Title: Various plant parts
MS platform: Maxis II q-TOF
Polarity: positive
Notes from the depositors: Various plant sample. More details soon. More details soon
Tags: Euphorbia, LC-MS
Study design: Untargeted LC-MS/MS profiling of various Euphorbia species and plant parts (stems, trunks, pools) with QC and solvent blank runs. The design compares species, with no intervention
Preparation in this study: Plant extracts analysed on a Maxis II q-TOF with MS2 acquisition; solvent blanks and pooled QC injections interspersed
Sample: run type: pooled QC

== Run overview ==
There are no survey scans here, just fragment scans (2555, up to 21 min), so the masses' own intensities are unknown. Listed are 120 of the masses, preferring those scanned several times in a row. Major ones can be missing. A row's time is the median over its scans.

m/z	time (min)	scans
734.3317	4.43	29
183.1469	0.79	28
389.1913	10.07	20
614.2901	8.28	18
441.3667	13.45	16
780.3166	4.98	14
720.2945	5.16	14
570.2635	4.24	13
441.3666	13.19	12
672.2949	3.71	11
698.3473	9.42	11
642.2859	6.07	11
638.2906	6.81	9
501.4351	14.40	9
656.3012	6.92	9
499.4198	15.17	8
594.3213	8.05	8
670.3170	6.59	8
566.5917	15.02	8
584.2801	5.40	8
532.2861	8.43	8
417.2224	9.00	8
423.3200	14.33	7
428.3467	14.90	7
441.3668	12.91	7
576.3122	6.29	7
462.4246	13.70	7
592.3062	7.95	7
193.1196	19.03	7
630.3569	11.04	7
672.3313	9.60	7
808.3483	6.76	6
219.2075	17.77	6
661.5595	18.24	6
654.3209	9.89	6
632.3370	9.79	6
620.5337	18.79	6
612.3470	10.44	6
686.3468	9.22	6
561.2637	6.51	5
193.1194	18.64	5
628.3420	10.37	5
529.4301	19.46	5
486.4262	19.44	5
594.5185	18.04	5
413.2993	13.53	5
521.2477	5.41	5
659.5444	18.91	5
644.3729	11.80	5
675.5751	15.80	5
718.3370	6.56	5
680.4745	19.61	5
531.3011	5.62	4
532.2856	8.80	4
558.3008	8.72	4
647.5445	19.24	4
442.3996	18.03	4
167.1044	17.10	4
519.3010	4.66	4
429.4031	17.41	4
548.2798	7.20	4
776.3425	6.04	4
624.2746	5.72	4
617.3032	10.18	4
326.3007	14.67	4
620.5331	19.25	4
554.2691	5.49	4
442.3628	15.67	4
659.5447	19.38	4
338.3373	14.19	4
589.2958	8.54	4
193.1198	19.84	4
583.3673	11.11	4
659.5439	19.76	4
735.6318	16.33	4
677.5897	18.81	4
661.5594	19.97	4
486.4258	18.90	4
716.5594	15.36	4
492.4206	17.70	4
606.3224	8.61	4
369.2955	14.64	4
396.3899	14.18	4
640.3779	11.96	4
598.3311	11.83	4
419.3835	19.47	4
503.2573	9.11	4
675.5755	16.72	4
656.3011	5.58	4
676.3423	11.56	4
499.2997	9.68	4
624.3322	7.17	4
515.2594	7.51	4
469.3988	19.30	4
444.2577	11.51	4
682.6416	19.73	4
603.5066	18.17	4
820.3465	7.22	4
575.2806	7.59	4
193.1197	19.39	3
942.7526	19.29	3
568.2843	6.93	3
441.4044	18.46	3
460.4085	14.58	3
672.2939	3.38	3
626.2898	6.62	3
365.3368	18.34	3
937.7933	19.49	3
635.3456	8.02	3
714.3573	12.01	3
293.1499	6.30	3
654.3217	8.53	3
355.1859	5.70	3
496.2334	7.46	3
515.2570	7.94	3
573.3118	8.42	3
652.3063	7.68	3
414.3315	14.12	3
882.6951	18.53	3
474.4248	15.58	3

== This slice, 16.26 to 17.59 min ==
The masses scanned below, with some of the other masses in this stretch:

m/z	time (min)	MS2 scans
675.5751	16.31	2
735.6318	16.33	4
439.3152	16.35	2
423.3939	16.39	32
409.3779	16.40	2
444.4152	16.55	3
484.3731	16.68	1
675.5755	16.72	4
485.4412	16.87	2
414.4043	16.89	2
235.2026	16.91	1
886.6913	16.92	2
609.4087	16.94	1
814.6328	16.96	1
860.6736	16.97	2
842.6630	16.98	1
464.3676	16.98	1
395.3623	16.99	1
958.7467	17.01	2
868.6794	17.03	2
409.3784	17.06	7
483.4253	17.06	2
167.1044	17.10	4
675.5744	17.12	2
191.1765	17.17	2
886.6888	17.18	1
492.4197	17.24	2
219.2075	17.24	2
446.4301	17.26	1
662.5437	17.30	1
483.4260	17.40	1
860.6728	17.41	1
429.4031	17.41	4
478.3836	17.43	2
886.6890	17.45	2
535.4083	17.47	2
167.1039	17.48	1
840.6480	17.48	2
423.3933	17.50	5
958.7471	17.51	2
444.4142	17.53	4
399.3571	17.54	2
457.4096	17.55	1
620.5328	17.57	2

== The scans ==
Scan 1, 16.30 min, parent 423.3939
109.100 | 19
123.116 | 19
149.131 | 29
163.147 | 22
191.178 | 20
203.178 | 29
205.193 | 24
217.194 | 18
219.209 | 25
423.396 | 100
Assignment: Ion formula probably C31H51+. A better scan would help confirm this.

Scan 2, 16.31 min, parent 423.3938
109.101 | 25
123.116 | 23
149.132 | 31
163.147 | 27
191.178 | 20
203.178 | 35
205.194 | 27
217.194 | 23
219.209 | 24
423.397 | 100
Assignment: Ion formula probably C31H51+.

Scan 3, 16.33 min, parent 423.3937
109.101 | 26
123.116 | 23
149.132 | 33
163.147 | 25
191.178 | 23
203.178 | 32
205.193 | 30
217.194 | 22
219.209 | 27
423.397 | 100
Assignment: Ion formula probably C31H51+. A better scan would help confirm this.

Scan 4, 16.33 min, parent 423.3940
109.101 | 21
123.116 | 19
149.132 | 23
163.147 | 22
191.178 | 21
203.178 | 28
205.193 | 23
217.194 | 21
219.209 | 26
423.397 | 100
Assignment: Ion formula probably C31H51+. A better scan would help confirm this.

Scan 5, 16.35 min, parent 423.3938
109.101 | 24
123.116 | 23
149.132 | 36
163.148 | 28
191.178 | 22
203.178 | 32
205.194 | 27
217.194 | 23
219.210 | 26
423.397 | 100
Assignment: Ion formula probably C31H51+. A better scan would help confirm this.

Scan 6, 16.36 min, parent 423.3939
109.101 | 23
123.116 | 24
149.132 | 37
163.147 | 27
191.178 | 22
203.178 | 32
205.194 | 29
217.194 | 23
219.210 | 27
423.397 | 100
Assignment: Ion formula probably C31H51+. A better scan would help confirm this.

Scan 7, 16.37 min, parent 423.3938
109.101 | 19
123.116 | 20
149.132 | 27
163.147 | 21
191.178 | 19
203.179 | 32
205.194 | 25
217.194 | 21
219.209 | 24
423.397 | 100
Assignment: Ion formula probably C31H51+. A better scan would help confirm this.

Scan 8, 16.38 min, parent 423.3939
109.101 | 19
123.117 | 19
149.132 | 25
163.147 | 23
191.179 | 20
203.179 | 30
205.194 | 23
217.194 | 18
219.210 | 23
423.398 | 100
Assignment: Ion formula probably C31H51+. A better scan would help confirm this.

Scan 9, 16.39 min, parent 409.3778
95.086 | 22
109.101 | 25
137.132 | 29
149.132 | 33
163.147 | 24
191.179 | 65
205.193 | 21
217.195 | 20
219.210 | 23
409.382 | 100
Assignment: The ion is C30H49+. A better scan would help confirm this.

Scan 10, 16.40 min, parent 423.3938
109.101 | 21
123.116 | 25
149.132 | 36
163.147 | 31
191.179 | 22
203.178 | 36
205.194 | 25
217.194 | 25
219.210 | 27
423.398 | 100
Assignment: Ion formula probably C31H51+. A better scan would help confirm this.

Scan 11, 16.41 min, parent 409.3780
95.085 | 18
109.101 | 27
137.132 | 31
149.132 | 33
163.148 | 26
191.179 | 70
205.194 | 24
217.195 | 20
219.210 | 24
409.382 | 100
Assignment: Ion formula probably C30H49+. A better scan would help confirm this.

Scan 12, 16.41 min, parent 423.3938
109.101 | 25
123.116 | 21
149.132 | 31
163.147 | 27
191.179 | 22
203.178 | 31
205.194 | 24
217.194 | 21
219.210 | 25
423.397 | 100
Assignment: Ion formula probably C31H51+. A better scan would help confirm this.

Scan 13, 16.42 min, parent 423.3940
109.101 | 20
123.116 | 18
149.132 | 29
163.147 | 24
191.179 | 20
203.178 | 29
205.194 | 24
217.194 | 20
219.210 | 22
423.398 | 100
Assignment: Ion formula probably C31H51+. A better scan would help confirm this.

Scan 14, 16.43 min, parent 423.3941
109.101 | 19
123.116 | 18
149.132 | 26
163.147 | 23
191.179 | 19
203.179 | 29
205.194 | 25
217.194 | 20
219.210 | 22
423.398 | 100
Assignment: Ion formula probably C31H51+. A better scan would help confirm this.

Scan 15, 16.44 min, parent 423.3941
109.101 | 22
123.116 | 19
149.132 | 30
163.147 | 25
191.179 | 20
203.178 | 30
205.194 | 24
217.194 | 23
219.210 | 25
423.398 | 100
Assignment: Ion formula probably C31H51+. A better scan would help confirm this.

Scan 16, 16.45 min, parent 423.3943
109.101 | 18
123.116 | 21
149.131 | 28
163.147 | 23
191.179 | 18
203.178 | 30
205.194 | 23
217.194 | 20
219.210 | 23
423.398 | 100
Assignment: Ion formula probably C31H51+. A better scan would help confirm this.

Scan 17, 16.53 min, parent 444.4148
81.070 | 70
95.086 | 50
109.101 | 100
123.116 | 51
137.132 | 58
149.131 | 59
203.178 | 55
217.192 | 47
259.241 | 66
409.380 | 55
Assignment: Ion formula probably C30H54NO+. A better scan would help confirm this.

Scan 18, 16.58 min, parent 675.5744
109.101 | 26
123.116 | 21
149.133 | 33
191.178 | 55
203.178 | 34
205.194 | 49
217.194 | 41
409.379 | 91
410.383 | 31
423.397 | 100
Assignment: Fragments with one fitting formula: 149.133 C11H17+.

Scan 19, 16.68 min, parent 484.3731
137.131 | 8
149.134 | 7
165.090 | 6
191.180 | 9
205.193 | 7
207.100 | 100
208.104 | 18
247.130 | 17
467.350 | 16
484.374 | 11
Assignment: Fragment formulas: 247.130 C15H19O3+, 207.100 C12H15O3+. Tentatively CC(=O)Oc1c(C)c(C)c2c(c1C)CCC(C)(CCC=C(C)CCC=C(C)CCC=C(C)C)O2 or a related isomer (C31H46O3, [M+NH4]+).
Structure candidates for C31H46O3 [M+NH4]+, most likely first:
  CC(=O)Oc1c(C)c(C)c2c(c1C)CCC(C)(CCC=C(C)CCC=C(C)CCC=C(C)C)O2, p=48%
  CC(=O)Oc1c(C)c(C)c(O)c(CC=C(C)CCC=C(C)CCC=C(C)CCC=C(C)C)c1C, p=5%
  CC(C)=CCCC(C)=CCCC(C)=CCCC1(C)CCc2cc(OC(=O)C(C)C)cc(C)c2O1, p=3%
  not listed, p=44%

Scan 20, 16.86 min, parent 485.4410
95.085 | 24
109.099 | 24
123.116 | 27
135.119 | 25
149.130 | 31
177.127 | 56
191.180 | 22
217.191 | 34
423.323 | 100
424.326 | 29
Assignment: Ion formula probably C32H57N2O+. This ion alone may not settle the call. Some main peaks are unassigned, so the spectrum may be mixed.

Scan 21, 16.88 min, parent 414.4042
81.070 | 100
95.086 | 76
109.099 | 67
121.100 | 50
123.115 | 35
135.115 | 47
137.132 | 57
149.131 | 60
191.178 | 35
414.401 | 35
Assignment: Candidate ion formulas, none certain: C24H52N3O2+ 0.27. Fragments with one fitting formula: 95.086 C7H11+, 81.070 C6H9+.

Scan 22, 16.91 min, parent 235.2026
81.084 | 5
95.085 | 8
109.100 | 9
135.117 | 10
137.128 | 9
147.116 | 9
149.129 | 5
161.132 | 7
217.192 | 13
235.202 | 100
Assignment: The ion is C16H27O+. A better scan would help confirm this.

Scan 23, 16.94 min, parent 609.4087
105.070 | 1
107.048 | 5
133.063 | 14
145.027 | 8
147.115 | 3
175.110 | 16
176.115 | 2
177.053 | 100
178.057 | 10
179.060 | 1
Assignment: Peaks explained: 177.053 C10H9O3+, 175.110 C12H15O+, 145.027 C9H5O2+, 133.063 C9H9O+, 107.048 C7H7O+. Ion formula probably C38H57O6+.

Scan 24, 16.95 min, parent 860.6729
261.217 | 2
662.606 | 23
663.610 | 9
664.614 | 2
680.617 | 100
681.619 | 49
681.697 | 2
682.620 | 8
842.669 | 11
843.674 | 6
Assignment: Peaks explained: 842.669 C48H92NO10+, 680.617 C42H82NO5+, 662.606 C42H80NO4+. Tentatively the lipid HexCer 42:1;O5 (C48H93NO11, [M+H]+).

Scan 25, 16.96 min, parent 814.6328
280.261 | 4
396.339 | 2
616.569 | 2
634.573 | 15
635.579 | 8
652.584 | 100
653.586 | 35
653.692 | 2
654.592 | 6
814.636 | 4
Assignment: Tentatively the lipid HexCer 40:2;O4 (C46H87NO10, [M+H]+).

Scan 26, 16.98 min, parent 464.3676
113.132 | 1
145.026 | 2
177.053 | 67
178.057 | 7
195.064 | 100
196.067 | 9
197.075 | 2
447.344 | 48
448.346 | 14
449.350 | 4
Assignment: Fragment formulas: 447.344 C28H47O4+, 195.064 C10H11O4+, 177.053 C10H9O3+. Tentatively octadecyl (E)-3-(4-hydroxy-3-methoxyphenyl)prop-2-enoate, CCCCCCCCCCCCCCCCCCOC(=O)C=Cc1ccc(O)c(OC)c1 or a related isomer (C28H46O4, [M+NH4]+).
Structure candidates for C28H46O4 [M+NH4]+, most likely first:
  octadecyl (E)-3-(4-hydroxy-3-methoxyphenyl)prop-2-enoate, CCCCCCCCCCCCCCCCCCOC(=O)C=Cc1ccc(O)c(OC)c1, p=23%
  COc1cc(C=CC(=O)OCCCCCCCCCCCCCCCC(C)C)ccc1O, p=8%
  not listed, p=69%

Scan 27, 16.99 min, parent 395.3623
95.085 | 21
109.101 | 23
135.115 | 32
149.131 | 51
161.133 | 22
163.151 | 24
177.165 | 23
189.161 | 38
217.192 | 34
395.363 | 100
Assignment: Ion formula probably C29H47+. A better scan would help confirm this.

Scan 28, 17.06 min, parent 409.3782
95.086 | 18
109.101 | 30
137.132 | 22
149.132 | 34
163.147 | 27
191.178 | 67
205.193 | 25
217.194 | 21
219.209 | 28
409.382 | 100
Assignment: The ion is C30H49+. A better scan would help confirm this.
Structure candidates for C30H52O2 [M+H-2H2O]+, most likely first:
  Dammarenediol II, CC(C)=CCCC(C)(O)C1CCC2(C)C1CCC1C3(C)CCC(O)C(C)(C)C3CCC12C, p=13%
  not listed, p=87%

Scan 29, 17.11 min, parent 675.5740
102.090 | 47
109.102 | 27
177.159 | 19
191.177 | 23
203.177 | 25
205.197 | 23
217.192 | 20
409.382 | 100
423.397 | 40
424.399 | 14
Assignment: Fragments with one fitting formula: 109.102 C8H13+.

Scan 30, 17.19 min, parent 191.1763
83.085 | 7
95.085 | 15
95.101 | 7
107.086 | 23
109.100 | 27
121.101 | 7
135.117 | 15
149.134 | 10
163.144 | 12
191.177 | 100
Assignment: Losses from the precursor: C2H4 to 163.144. Fragments with one fitting formula: 83.085 C6H11+.

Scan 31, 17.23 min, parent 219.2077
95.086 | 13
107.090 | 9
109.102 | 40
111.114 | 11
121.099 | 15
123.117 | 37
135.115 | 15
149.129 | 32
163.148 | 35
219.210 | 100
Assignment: No annotation.

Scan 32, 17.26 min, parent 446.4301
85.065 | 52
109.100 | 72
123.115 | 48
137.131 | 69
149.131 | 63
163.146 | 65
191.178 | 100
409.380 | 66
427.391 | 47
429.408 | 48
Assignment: Ion formula probably C30H56NO+. A better scan would help confirm this.

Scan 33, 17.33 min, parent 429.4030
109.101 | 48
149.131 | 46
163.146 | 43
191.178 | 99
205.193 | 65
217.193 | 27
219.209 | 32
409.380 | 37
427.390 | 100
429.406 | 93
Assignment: Candidate ion formulas, none certain: C25H53N2O3+ 0.33.

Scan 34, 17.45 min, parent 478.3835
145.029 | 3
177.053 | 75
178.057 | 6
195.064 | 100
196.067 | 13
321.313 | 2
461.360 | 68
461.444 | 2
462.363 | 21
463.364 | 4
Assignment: Assigned product ions: 461.360 C29H49O4+, 195.064 C10H11O4+, 177.053 C10H9O3+. Likely formula C29H48O4 ([M+NH4]+, ion C29H52NO4+). Likely class: Cinnamic acids and derivatives.
Structure candidates for C29H48O4 [M+NH4]+, most likely first:
  nonadecyl (E)-3-(4-hydroxy-3-methoxyphenyl)prop-2-enoate, CCCCCCCCCCCCCCCCCCCOC(=O)C=Cc1ccc(O)c(OC)c1, p=43%
  not listed, p=57%

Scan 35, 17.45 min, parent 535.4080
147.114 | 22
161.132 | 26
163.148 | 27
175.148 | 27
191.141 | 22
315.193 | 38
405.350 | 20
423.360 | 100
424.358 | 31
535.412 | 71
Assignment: Candidate ion formulas, none certain: C31H55N2O5+ 0.15.

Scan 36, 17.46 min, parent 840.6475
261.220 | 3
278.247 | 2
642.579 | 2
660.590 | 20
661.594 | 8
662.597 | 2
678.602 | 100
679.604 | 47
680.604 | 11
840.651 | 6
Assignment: Probably HexCer 42:3;O4, C48H89NO10, as [M+H]+. A better scan would help confirm this.

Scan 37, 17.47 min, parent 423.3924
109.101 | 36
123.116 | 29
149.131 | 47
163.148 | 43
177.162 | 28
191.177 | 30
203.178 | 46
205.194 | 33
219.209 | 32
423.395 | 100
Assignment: Candidate ion formulas, none certain: C26H51N2O2+ 0.27.

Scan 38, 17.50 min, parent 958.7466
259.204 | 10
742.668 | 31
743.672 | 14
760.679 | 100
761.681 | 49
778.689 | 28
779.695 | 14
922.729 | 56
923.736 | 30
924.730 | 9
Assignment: Losses from the precursor: 2 H2O to 922.729, C6H12O6 to 778.689.

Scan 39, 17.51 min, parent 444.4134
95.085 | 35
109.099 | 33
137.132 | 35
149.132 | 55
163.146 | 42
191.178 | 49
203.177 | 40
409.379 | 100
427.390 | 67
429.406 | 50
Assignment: Fragments: 427.390 C30H51O+, 409.379 C30H49+, 203.177 C15H23+, 191.178 C14H23+, 163.146 C12H19+, 149.132 C11H17+. Likely formula C30H50O ([M+NH4]+, ion C30H54NO+).
Structure candidates for C30H50O [M+NH4]+, most likely first:
  beta-amyrin, CC1(C)CCC2(C)CCC3(C)C(=CCC4C5(C)CCC(O)C(C)(C)C5CCC43C)C2C1, p=22%
  CC(C)C1=C2CCC3(C)C(CCC4C5(C)CCC(O)C(C)(C)C5CCC43C)C2(C)CC1, p=4%
  not listed, p=74%

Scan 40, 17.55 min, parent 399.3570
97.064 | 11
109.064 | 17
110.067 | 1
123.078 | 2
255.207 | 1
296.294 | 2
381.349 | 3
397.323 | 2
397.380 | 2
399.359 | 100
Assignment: Fragment formulas: 381.349 C28H45+, 109.064 C7H9O+, 97.064 C6H9O+. The ion is C28H47O+.

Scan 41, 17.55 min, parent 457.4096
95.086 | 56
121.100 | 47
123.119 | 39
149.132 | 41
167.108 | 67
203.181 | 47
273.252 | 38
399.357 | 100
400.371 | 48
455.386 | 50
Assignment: Fragments with one fitting formula: 95.086 C7H11+.

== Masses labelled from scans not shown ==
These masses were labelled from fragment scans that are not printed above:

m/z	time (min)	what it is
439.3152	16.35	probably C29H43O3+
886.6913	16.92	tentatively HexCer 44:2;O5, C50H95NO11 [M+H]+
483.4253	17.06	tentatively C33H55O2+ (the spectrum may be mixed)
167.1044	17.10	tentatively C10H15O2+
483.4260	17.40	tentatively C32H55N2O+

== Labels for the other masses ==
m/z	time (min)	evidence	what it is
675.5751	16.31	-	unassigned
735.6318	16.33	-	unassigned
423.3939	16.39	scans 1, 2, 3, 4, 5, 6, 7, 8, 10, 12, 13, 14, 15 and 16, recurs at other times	tentatively C31H51+ (perhaps background, or a peak's tail)
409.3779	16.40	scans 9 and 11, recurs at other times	probably C30H49+ (perhaps background, or a peak's tail)
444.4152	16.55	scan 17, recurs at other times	tentatively C30H54NO+ (perhaps background, or a peak's tail)
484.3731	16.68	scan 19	tentatively CC(=O)Oc1c(C)c(C)c2c(c1C)CCC(C)(CCC=C(C)CCC=C(C)CCC=C(C)C)O2 or an isomer, C31H46O3 [M+NH4]+
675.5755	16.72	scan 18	unassigned
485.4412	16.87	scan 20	tentatively C32H57N2O+ (the spectrum may be mixed)
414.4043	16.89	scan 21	unassigned
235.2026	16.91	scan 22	probably C16H27O+
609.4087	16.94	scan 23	tentatively C38H57O6+
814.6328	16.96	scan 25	tentatively HexCer 40:2;O4, C46H87NO10 [M+H]+
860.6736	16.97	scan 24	tentatively HexCer 42:1;O5, C48H93NO11 [M+H]+
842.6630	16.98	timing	probably [M+H-H2O]+ of the molecule that gives 860.6736 (tentatively HexCer 42:1;O5)
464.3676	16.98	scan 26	tentatively octadecyl (E)-3-(4-hydroxy-3-methoxyphenyl)prop-2-enoate or an isomer, C28H46O4 [M+NH4]+
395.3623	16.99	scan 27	tentatively C29H47+
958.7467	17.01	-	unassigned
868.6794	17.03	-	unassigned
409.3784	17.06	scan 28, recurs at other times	probably C30H49+ (perhaps background, or a peak's tail)
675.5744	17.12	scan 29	unassigned
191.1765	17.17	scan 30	unassigned
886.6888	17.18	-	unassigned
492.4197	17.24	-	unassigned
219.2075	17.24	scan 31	unassigned
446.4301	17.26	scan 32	tentatively C30H56NO+
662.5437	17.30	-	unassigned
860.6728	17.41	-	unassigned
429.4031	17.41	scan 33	unassigned
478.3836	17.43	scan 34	probably C29H48O4 [M+NH4]+
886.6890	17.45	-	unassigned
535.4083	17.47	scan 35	unassigned
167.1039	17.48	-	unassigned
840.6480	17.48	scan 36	likely HexCer 42:3;O4, C48H89NO10 [M+H]+
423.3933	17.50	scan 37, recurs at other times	unassigned (perhaps background, or a peak's tail)
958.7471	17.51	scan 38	unassigned
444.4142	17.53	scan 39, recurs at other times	probably C30H50O [M+NH4]+ (perhaps background, or a peak's tail)
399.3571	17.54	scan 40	C28H47O+
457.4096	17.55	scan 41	unassigned
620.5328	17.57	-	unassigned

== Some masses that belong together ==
- At 16.97 min, 2 masses probably come from one molecule, tentatively HexCer 42:1;O5 (C48H93NO11): 860.6736 [M+H]+ and 842.6630 [M+H-H2O]+.